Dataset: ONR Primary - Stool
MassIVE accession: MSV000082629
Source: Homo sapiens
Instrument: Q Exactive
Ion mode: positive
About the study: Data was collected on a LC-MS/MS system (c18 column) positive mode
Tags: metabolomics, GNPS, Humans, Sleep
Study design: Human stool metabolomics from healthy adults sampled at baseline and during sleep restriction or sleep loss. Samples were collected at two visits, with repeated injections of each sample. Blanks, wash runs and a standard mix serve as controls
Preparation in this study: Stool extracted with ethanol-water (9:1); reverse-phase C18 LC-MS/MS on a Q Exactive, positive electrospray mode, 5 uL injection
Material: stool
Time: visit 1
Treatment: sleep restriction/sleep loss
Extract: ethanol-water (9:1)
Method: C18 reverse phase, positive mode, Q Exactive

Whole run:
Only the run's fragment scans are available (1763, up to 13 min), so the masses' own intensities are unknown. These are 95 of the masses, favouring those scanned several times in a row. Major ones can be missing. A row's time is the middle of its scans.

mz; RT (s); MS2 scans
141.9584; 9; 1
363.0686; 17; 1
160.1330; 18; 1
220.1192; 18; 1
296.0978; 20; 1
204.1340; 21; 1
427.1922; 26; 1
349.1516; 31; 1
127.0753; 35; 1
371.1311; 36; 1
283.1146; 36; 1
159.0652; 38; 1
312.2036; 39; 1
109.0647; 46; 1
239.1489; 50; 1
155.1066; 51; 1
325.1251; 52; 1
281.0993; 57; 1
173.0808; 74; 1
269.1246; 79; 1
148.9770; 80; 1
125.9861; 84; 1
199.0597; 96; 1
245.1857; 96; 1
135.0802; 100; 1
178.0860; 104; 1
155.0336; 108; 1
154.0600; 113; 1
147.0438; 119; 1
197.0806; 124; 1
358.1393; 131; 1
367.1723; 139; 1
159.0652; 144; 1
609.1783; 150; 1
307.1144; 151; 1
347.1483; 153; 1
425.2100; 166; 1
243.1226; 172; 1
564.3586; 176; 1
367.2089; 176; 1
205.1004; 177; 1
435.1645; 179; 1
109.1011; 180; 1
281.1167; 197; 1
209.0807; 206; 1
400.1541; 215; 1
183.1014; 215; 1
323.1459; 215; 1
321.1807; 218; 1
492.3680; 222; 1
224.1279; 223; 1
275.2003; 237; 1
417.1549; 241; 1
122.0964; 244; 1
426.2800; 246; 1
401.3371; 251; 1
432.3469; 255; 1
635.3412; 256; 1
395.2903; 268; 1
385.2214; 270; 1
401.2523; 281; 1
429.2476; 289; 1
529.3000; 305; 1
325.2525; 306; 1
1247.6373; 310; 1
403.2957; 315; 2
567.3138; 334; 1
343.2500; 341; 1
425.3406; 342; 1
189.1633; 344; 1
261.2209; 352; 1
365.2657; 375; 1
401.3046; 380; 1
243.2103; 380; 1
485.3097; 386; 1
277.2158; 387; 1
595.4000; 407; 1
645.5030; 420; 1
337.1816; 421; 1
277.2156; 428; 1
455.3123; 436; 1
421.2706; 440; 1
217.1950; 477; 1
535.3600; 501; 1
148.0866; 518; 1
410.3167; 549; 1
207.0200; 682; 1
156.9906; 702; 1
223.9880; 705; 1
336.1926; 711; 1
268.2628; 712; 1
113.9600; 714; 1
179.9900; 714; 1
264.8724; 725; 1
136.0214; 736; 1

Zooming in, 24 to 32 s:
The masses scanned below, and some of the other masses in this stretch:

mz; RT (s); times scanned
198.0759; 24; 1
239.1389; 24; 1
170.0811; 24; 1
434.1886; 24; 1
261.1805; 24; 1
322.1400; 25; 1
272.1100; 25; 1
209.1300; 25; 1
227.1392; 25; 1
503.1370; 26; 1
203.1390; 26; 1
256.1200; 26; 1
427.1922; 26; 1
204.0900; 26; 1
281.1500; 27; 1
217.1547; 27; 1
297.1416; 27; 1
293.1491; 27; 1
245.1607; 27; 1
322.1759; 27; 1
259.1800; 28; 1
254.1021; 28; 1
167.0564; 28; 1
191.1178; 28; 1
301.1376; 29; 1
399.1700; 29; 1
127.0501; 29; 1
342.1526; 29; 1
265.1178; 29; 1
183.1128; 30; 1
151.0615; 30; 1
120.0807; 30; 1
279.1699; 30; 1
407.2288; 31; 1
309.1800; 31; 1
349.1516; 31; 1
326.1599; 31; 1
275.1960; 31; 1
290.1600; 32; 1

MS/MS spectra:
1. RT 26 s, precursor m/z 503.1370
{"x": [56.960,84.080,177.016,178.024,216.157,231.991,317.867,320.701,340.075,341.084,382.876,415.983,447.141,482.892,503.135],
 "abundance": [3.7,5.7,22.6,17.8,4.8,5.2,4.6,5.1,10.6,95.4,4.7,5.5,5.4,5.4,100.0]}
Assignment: Neutral losses: C6H10O5 to 341.084. Low-mass fragments fit 84.080 C5H10N+.

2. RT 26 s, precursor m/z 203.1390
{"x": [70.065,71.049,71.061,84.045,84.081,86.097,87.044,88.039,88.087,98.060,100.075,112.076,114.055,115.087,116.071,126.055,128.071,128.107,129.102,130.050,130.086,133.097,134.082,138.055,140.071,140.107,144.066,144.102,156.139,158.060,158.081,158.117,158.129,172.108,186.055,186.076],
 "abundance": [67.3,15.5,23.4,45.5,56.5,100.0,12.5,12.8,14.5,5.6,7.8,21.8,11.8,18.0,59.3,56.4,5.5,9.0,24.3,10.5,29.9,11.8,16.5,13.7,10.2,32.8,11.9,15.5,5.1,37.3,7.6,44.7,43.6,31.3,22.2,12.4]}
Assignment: Ion formula probably C9H19N2O3+. Confidence 0.83.
Peaks:
- 70.065 C4H8N+ (loss of C5H11NO3)
- 71.049 C4H7O+ (loss of C5H12N2O2)
- 71.061 C3H7N2+ (loss of C6H12O3)
- 84.045 C4H6NO+ (loss of C5H13NO2)
- 84.081 C5H10N+ (loss of C4H9NO3)
- 86.097 C5H12N+ (loss of C4H7NO3)
- 87.044 C4H7O2+ (loss of C5H12N2O)
- 88.039 C3H6NO2+ (loss of C6H13NO)
- 98.060 C5H8NO+ (loss of C4H11NO2)
- 100.075 C5H10NO+ (loss of C4H9NO2)
- 112.076 C6H10NO+ (loss of C3H9NO2)
- 114.055 C5H8NO2+ (loss of C4H11NO)
- 115.087 C5H11N2O+ (loss of C4H8O2)
- 116.071 C5H10NO2+ (loss of C4H9NO)
- 126.055 C6H8NO2+
- 128.071 C6H10NO2+ (loss of C3H9NO)
- 128.107 C7H14NO+ (loss of C2H5NO2)
- 129.102 C6H13N2O+ (loss of C3H6O2)
- 130.050 C5H8NO3+ (loss of C4H11N)
- 130.086 C6H12NO2+ (loss of C3H7NO)
- 133.097 C5H13N2O2+ (loss of C4H6O)
- 134.082 C5H12NO3+ (loss of C4H7N)
- 140.071 C7H10NO2+
- 140.107 C8H14NO+ (loss of CH5NO2)
- 144.066 C6H10NO3+ (loss of C3H9N)
- 144.102 C7H14NO2+ (loss of C2H5NO)
- 158.081 C7H12NO3+ (loss of C2H7N)
- 158.117 C8H16NO2+ (loss of CH3NO)

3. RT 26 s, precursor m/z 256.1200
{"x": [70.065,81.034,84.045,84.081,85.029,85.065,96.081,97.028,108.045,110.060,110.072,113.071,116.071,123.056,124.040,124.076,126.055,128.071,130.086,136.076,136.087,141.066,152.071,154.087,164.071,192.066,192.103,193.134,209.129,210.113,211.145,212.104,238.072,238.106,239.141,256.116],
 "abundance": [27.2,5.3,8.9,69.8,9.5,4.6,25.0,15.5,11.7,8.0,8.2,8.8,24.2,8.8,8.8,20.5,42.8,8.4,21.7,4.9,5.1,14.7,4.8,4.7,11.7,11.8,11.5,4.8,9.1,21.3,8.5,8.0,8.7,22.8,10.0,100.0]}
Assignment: Low-mass fragments fit 154.087 C8H12NO2+, 152.071 C8H10NO2+, 136.087 C7H10N3+, 136.076 C8H10NO+, 128.071 C6H10NO2+, 126.055 C6H8NO2+, 124.076 C7H10NO+, 124.040 C6H6NO2+, 123.056 C6H7N2O+, 116.071 C5H10NO2+, 113.071 C5H9N2O+, 110.060 C6H8NO+, 108.045 C6H6NO+, 96.081 C6H10N+, 85.065 C5H9O+, 85.029 C4H5O2+, 84.081 C5H10N+, 84.045 C4H6NO+, 81.034 C5H5O+, 70.065 C4H8N+.

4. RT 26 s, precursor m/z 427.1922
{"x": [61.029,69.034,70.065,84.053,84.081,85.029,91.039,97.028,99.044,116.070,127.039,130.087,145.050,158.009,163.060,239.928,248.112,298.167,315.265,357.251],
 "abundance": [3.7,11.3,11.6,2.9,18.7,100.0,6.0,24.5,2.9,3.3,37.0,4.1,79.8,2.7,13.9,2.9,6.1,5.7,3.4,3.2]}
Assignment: [M+NH4]+ of C16H27NO11; a weak lead is Linustatin, CC(C)(C#N)OC1OC(COC2OC(CO)C(O)C(O)C2O)C(O)C(O)C1O or something close to it. Confidence 0.52. Likely class: Organooxygen compounds.
Structure candidates for C16H27NO11 [M+NH4]+, most likely first:
- Linustatin, CC(C)(C#N)OC1OC(COC2OC(CO)C(O)C(O)C2O)C(O)C(O)C1O: 0.41
- CC(C)(C#N)OC1OC(CO)C(OC2OC(CO)C(O)C(O)C2O)C(O)C1O (in silico): 0.03
- not listed: 0.56
Peaks:
- 69.034 C4H5O+
- 70.065 C4H8N+
- 84.081 C5H10N+
- 85.029 C4H5O2+
- 91.039 C3H7O3+
- 97.028 C5H5O2+
- 127.039 C6H7O3+
- 130.087 C6H12NO2+
- 145.050 C6H9O4+
- 163.060 C6H11O5+
- 248.112 C10H18NO6+ (loss of C6H13NO5)

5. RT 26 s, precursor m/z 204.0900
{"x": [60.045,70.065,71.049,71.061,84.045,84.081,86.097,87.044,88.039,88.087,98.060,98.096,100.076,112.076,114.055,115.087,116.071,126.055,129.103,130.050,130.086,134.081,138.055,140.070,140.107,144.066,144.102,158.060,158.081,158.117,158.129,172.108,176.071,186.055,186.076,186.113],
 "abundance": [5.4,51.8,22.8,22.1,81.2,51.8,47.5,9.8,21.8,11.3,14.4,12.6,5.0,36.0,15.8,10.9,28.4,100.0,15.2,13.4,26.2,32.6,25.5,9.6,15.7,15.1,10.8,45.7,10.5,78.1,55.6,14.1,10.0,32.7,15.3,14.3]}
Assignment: Low-mass fragments fit 140.107 C8H14NO+, 138.055 C7H8NO2+, 129.103 C6H13N2O+, 115.087 C5H11N2O+, 112.076 C6H10NO+, 100.076 C5H10NO+, 98.096 C6H12N+, 98.060 C5H8NO+, 88.087 C3H10N3+, 86.097 C5H12N+, 84.081 C5H10N+, 84.045 C4H6NO+, 71.061 C3H7N2+, 71.049 C4H7O+, 70.065 C4H8N+, 60.045 C2H6NO+.

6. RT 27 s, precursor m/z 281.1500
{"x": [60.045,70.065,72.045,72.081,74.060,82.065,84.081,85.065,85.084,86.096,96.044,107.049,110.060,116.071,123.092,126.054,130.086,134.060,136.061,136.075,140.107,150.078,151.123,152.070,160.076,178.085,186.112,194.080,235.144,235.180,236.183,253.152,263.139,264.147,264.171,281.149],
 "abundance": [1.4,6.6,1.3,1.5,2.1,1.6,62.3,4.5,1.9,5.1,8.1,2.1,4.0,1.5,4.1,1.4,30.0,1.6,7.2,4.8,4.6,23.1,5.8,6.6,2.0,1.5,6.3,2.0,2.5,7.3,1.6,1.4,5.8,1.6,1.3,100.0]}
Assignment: Ion formula probably C14H21N2O4+. Confidence 0.57.
Peaks:
- 70.065 C4H8N+
- 84.081 C5H10N+ (loss of C9H11NO4)
- 85.065 C5H9O+ (loss of C9H12N2O3)
- 86.096 C5H12N+ (loss of C9H9NO4)
- 96.044 C5H6NO+ (loss of C9H15NO3)
- 110.060 C6H8NO+ (loss of C8H13NO3)
- 123.092 C7H11N2+ (loss of C7H10O4)
- 130.086 C6H12NO2+ (loss of C8H9NO2)
- 136.061 C4H10NO4+ (loss of C10H11N)
- 136.075 C8H10NO+ (loss of C6H11NO3)
- 140.107 C8H14NO+ (loss of C6H7NO3)
- 151.123 C9H15N2+ (loss of C5H6O4)
- 152.070 C8H10NO2+ (loss of C6H11NO2)
- 186.112 C9H16NO3+ (loss of C5H5NO)
- 263.139 C14H19N2O3+ (loss of H2O)
- 281.149 precursor

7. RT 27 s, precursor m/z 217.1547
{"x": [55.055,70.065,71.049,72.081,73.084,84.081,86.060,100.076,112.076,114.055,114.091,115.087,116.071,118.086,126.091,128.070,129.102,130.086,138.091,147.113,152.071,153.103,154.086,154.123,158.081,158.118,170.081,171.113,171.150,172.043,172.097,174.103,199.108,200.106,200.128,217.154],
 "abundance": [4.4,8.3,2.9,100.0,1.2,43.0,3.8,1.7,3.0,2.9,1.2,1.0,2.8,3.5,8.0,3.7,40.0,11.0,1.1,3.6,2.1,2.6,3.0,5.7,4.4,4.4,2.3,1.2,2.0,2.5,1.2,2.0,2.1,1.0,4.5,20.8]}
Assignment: C10H21N2O3+; most likely C10H20N2O3 as [M+H]+. No structure assigned. Confidence 0.95. Likely class: Carboxylic acids and derivatives.
Peaks:
- 55.055 C4H7+ (loss of C6H14N2O3)
- 70.065 C4H8N+ (loss of C6H13NO3)
- 72.081 C4H10N+ (loss of C6H11NO3)
- 84.081 C5H10N+ (loss of C5H11NO3)
- 126.091 C7H12NO+ (loss of C3H9NO2)
- 129.102 C6H13N2O+ (loss of C4H8O2)
- 130.086 C6H12NO2+ (loss of C4H9NO)
- 154.123 C9H16NO+ (loss of CH5NO2)
- 158.081 C7H12NO3+ (loss of C3H9N)
- 158.118 C8H16NO2+ (loss of C2H5NO)
- 200.128 C10H18NO3+ (loss of NH3)
- 217.154 precursor

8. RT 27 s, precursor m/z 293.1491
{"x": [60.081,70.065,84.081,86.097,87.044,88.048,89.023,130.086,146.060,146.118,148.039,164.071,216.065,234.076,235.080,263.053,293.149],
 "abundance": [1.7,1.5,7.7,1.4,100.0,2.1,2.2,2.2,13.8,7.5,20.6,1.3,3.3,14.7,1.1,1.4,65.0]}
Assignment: C15H21N2O4+; most likely C15H21N2O4 as [M]+. No structure assigned. Confidence 0.88.
Structure candidates for C15H21N2O4 [M]+, most likely first:
- C[N+](C)(C)CCOC(=O)CC1(O)C(=O)Nc2ccccc21 (in silico): 0.23
- not listed: 0.77
Peaks:
- 84.081 C5H10N+
- 87.044 C4H7O2+
- 146.060 C9H8NO+ (loss of C6H13NO3)
- 146.118 C7H16NO2+ (loss of C8H5NO2)
- 148.039 C8H6NO2+ (loss of C7H15NO2)
- 234.076 C12H12NO4+ (loss of C3H9N)
- 293.149 precursor

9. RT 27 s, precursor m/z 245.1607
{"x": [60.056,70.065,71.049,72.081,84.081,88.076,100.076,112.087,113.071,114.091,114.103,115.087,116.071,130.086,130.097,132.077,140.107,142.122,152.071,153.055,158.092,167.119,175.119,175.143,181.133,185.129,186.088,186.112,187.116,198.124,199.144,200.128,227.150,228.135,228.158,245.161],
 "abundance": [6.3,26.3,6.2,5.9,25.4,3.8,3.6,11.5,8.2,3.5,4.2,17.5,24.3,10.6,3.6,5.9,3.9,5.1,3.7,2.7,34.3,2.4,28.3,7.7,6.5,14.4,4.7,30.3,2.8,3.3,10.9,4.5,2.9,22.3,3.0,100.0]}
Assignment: C10H20N4O3, [M+H]+: C4:0 N-Acyl Arginine or an isomer (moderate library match). O=C(CCC)NC(CCCN=C(N)N)C(=O)O.
Peaks:
- 70.065 C4H8N+ (loss of C6H13N3O3)
- 71.049 C4H7O+ (loss of C6H14N4O2)
- 72.081 C4H10N+ (loss of C6H11N3O3)
- 88.076 C4H10NO+ (loss of C6H11N3O2)
- 112.087 C5H10N3+ (loss of C5H11NO3)
- 113.071 C5H9N2O+ (loss of C5H12N2O2)
- 114.103 C5H12N3+ (loss of C5H9NO3)
- 115.087 C5H11N2O+ (loss of C5H10N2O2)
- 116.071 C5H10NO2+ (loss of C5H11N3O)
- 130.097 C5H12N3O+ (loss of C5H9NO2)
- 140.107 C8H14NO+ (loss of C2H7N3O2)
- 142.122 C8H16NO+ (loss of C2H5N3O2)
- 158.092 C6H12N3O2+ (loss of C4H9NO)
- 167.119 C9H15N2O+ (loss of CH6N2O2)
- 175.119 C6H15N4O2+ (loss of C4H6O)
- 185.129 C9H17N2O2+ (loss of CH4N2O)
- 186.112 C9H16NO3+ (loss of CH5N3)
- 227.150 C10H19N4O2+ (loss of H2O)
- 228.135 C10H18N3O3+ (loss of NH3)
- 245.161 precursor

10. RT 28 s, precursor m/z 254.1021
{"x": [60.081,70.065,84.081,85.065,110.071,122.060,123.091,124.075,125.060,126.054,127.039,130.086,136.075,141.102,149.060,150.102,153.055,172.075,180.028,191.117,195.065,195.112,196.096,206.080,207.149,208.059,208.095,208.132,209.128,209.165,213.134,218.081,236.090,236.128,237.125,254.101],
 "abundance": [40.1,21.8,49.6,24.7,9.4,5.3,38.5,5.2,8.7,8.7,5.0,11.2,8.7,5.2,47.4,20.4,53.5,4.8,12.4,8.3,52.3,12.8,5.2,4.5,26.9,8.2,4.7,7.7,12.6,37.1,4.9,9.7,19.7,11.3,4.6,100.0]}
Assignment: Ion formula probably C12H16NO5+. Confidence 0.88.
Structure candidates for C12H12O5 [M+NH4]+, most likely first:
- (3-acetyl-5-acetyloxyphenyl) acetate, CC(=O)Oc1cc(OC(C)=O)cc(C(C)=O)c1: 0.10
- not listed: 0.90
Peaks:
- 60.081 C3H10N+ (loss of C9H6O5)
- 70.065 C4H8N+ (loss of C8H8O5)
- 84.081 C5H10N+ (loss of C7H6O5)
- 85.065 C5H9O+ (loss of C7H7NO4)
- 122.060 C7H8NO+ (loss of C5H8O4)
- 124.075 C7H10NO+ (loss of C5H6O4)
- 125.060 C7H9O2+ (loss of C5H7NO3)
- 126.054 C6H8NO2+ (loss of C6H8O3)
- 127.039 C6H7O3+ (loss of C6H9NO2)
- 130.086 C6H12NO2+ (loss of C6H4O3)
- 136.075 C8H10NO+ (loss of C4H6O4)
- 149.060 C9H9O2+ (loss of C3H7NO3)
- 153.055 C8H9O3+ (loss of C4H7NO2)
- 172.075 C11H10NO+
- 180.028 C8H6NO4+ (loss of C4H10O)
- 195.065 C10H11O4+ (loss of C2H5NO)
- 196.096 C10H14NO3+ (loss of C2H2O2)
- 218.081 C12H12NO3+ (loss of 2 H2O)
- 254.101 precursor

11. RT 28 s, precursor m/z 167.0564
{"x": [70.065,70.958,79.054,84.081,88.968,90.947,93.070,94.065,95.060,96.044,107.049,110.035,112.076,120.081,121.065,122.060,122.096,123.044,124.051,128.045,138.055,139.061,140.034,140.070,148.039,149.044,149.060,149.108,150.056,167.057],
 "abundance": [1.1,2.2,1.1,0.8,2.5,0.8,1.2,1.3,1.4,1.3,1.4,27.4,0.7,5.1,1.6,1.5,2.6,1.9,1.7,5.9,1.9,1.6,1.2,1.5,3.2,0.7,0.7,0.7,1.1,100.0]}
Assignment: Formula candidates: C6H7N4O2+, score 0.58. The first would be C6H6N4O2 as [M+H]+. Assuming C6H7N4O2+: assigned ions: 139.061 C5H7N4O+, 128.045 C4H6N3O2+, 124.051 C5H6N3O+, 110.035 C4H4N3O+, 96.044 C5H6NO+, 95.060 C5H7N2+.

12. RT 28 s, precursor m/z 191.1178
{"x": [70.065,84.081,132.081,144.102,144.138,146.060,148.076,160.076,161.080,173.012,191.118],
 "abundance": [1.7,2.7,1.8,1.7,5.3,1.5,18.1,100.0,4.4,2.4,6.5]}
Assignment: [M+H]+ of C11H14N2O, probably N-Methylserotonin, CNCCc1c[nH]c2ccc(O)cc12. Confidence 0.77.
Structure candidates for C11H14N2O [M+H]+, most likely first:
- N-Methylserotonin, CNCCc1c[nH]c2ccc(O)cc12: 0.77
- not listed: 0.23
Peaks:
- 148.076 C9H10NO+ (loss of C2H5N)
- 160.076 C10H10NO+ (loss of CH5N)
- 191.118 precursor

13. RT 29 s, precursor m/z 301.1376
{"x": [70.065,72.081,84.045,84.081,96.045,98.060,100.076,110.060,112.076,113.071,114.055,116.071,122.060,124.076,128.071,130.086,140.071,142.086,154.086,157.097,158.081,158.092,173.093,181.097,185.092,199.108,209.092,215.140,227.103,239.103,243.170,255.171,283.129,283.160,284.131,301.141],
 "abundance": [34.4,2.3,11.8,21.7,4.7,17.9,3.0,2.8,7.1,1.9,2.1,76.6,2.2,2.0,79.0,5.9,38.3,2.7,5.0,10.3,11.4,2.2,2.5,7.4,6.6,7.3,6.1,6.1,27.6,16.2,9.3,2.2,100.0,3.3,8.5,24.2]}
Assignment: C13H21N2O6+; most likely C13H20N2O6 as [M+H]+. No structure assigned. Confidence 0.81.
Peaks:
- 70.065 C4H8N+
- 84.045 C4H6NO+
- 84.081 C5H10N+
- 96.045 C5H6NO+
- 98.060 C5H8NO+
- 112.076 C6H10NO+ (loss of C7H11NO5)
- 116.071 C5H10NO2+ (loss of C8H11NO4)
- 128.071 C6H10NO2+ (loss of C7H11NO4)
- 130.086 C6H12NO2+ (loss of C7H9NO4)
- 140.071 C7H10NO2+ (loss of C6H11NO4)
- 154.086 C8H12NO2+ (loss of C5H9NO4)
- 157.097 C7H13N2O2+ (loss of C6H8O4)
- 158.081 C7H12NO3+ (loss of C6H9NO3)
- 181.097 C9H13N2O2+ (loss of C4H8O4)
- 185.092 C8H13N2O3+ (loss of C5H8O3)
- 199.108 C9H15N2O3+ (loss of C4H6O3)
- 209.092 C10H13N2O3+ (loss of C3H8O3)
- 215.140 C10H19N2O3+ (loss of C3H2O3)
- 227.103 C10H15N2O4+ (loss of C3H6O2)
- 239.103 C11H15N2O4+ (loss of C2H6O2)
- 283.129 C13H19N2O5+ (loss of H2O)
- 301.141 precursor

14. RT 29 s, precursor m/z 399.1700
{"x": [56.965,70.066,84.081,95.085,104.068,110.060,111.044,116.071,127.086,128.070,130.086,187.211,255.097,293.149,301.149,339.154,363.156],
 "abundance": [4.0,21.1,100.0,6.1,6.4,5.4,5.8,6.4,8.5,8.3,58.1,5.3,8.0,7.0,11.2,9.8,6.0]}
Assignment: Low-mass fragments fit 130.086 C6H12NO2+, 128.070 C6H10NO2+, 127.086 C6H11N2O+, 116.071 C5H10NO2+, 111.044 C6H7O2+, 95.085 C7H11+, 84.081 C5H10N+, 70.066 C4H8N+.

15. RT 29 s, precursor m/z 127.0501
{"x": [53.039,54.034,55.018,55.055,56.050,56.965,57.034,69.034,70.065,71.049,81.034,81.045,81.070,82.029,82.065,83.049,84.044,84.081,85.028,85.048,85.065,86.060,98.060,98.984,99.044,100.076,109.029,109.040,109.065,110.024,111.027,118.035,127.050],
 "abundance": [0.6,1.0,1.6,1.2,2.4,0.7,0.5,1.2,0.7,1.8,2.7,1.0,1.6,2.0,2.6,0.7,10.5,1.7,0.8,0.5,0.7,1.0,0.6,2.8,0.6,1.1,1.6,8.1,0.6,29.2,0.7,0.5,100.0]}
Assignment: Formula C5H6N2O2, ion [M+H]+. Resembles Thymine (Cc1cnc(O)nc1O) but not peak for peak; possibly an isomer.
Peaks:
- 54.034 C3H4N+ (loss of C2H3NO2)
- 56.050 C3H6N+ (loss of C2HNO2)
- 81.045 C4H5N2+ (loss of CH2O2)
- 82.029 C4H4NO+ (loss of CH3NO)
- 84.044 C4H6NO+ (loss of HNCO)
- 109.040 C5H5N2O+ (loss of H2O)
- 110.024 C5H4NO2+ (loss of NH3)
- 127.050 precursor

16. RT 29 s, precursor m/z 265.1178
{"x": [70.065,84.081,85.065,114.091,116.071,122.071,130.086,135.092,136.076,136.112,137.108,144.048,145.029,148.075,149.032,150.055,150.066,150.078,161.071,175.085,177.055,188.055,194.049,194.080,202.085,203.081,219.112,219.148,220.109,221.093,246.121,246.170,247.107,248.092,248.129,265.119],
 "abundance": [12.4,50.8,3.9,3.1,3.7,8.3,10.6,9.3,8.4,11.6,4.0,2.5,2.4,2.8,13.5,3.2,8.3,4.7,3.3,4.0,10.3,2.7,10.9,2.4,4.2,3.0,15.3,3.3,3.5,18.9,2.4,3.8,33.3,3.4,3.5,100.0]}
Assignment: C13H17N2O4+; most likely C13H16N2O4 as [M+H]+. No structure assigned. Confidence 0.84.
Peaks:
- 70.065 C4H8N+ (loss of C9H9NO4)
- 84.081 C5H10N+ (loss of C8H7NO4)
- 85.065 C5H9O+ (loss of C8H8N2O3)
- 114.091 C6H12NO+ (loss of C7H5NO3)
- 116.071 C5H10NO2+ (loss of C8H7NO2)
- 130.086 C6H12NO2+ (loss of C7H5NO2)
- 135.092 C8H11N2+ (loss of C5H6O4)
- 136.076 C8H10NO+ (loss of C5H7NO3)
- 136.112 C9H14N+ (loss of C4H3NO4)
- 137.108 C8H13N2+ (loss of C5H4O4)
- 145.029 C9H5O2+ (loss of C4H12N2O2)
- 148.075 C9H10NO+ (loss of C4H7NO3)
- 150.055 C8H8NO2+ (loss of C5H9NO2)
- 161.071 C9H9N2O+ (loss of C4H8O3)
- 177.055 C10H9O3+ (loss of C3H8N2O)
- 194.080 C10H12NO3+ (loss of C3H5NO)
- 202.085 C12H12NO2+ (loss of CH5NO2)
- 203.081 C11H11N2O2+ (loss of C2H6O2)
- 219.112 C12H15N2O2+ (loss of CH2O2)
- 221.093 C11H13N2O3+ (loss of C2H4O)
- 248.092 C13H14NO4+ (loss of NH3)
- 265.119 precursor

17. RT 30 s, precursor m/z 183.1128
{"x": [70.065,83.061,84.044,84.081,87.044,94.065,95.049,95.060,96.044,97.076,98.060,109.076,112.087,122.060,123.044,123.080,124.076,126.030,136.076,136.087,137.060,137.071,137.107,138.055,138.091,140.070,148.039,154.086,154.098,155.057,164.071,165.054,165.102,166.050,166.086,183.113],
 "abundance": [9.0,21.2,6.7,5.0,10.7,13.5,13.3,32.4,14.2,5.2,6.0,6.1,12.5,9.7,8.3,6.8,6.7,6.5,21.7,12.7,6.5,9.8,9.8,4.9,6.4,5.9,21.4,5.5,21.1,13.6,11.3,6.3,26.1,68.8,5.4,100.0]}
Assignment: C9H15N2O2+; most likely C9H14N2O2 as [M+H]+. No structure assigned. This scan alone may not settle the call. Confidence 0.77.
Peaks:
- 70.065 C4H8N+ (loss of C5H7NO2)
- 83.061 C4H7N2+ (loss of C5H8O2)
- 84.044 C4H6NO+ (loss of C5H9NO)
- 84.081 C5H10N+ (loss of C4H5NO2)
- 87.044 C4H7O2+ (loss of C5H8N2)
- 94.065 C6H8N+ (loss of C3H7NO2)
- 95.049 C6H7O+ (loss of C3H8N2O)
- 95.060 C5H7N2+ (loss of C4H8O2)
- 96.044 C5H6NO+ (loss of C4H9NO)
- 97.076 C5H9N2+ (loss of C4H6O2)
- 98.060 C5H8NO+ (loss of C4H7NO)
- 109.076 C6H9N2+ (loss of C3H6O2)
- 122.060 C7H8NO+ (loss of C2H7NO)
- 123.044 C7H7O2+ (loss of C2H8N2)
- 123.080 C8H11O+ (loss of CH4N2O)
- 124.076 C7H10NO+ (loss of C2H5NO)
- 136.076 C8H10NO+ (loss of CH5NO)
- 137.060 C8H9O2+ (loss of CH6N2)
- 137.071 C7H9N2O+ (loss of C2H6O)
- 137.107 C8H13N2+ (loss of CH2O2)
- 138.055 C7H8NO2+ (loss of C2H7N)
- 138.091 C8H12NO+ (loss of CH3NO)
- 140.070 C7H10NO2+ (loss of C2H5N)
- 154.086 C8H12NO2+ (loss of CH3N)
- 165.102 C9H13N2O+ (loss of H2O)
- 166.086 C9H12NO2+ (loss of NH3)
- 183.113 precursor

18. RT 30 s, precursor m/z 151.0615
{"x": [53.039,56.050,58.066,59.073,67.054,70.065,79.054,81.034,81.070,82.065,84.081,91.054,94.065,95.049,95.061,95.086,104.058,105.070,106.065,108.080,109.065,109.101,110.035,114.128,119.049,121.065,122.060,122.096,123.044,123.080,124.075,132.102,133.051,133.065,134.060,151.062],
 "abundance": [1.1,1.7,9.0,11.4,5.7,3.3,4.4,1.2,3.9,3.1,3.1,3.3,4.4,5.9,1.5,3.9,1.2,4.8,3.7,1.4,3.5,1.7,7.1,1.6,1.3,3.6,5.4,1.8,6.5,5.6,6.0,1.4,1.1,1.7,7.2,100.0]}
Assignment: Ion formula probably C6H7N4O+. This scan alone may not settle the call.

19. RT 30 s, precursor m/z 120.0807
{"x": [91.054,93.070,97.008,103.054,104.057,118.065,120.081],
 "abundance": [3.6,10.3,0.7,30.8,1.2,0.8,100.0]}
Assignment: Composition C8H10N+; not identified further. Possibly formed in the source. Confidence 1.00.
Peaks:
- 91.054 C7H7+ (loss of CH3N)
- 93.070 C7H9+ (loss of HCN)
- 103.054 C8H7+ (loss of NH3)
- 120.081 precursor

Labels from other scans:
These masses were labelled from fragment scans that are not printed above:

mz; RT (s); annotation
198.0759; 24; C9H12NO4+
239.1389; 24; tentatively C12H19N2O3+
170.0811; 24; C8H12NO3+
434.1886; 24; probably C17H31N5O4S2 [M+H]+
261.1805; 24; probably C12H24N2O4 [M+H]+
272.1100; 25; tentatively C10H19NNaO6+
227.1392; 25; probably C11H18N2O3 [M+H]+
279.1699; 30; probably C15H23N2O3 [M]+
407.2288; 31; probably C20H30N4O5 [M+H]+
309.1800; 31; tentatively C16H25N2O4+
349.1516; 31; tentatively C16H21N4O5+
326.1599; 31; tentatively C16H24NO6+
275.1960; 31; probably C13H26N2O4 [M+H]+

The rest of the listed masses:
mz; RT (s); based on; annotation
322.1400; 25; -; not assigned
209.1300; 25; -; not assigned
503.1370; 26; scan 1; not assigned
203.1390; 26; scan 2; tentatively C9H19N2O3+
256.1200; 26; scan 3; not assigned
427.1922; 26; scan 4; tentatively Linustatin or an isomer, C16H27NO11 [M+NH4]+
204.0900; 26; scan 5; not assigned
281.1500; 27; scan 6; tentatively C14H21N2O4+
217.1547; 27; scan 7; probably C10H20N2O3 [M+H]+
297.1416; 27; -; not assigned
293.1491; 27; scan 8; probably C15H21N2O4 [M]+
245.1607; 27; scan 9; tentatively C4:0 N-Acyl Arginine or an isomer, C10H20N4O3 [M+H]+
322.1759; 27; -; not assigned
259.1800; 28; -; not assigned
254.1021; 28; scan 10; tentatively C12H16NO5+
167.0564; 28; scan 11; not assigned
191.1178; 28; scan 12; likely N-Methylserotonin, C11H14N2O [M+H]+
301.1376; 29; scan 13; probably C13H20N2O6 [M+H]+
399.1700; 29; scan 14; not assigned
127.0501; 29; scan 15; tentatively Thymine or an isomer, C5H6N2O2 [M+H]+
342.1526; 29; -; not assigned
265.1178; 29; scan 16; probably C13H16N2O4 [M+H]+
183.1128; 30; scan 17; probably C9H14N2O2 [M+H]+
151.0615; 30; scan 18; tentatively C6H7N4O+
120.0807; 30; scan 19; C8H10N+
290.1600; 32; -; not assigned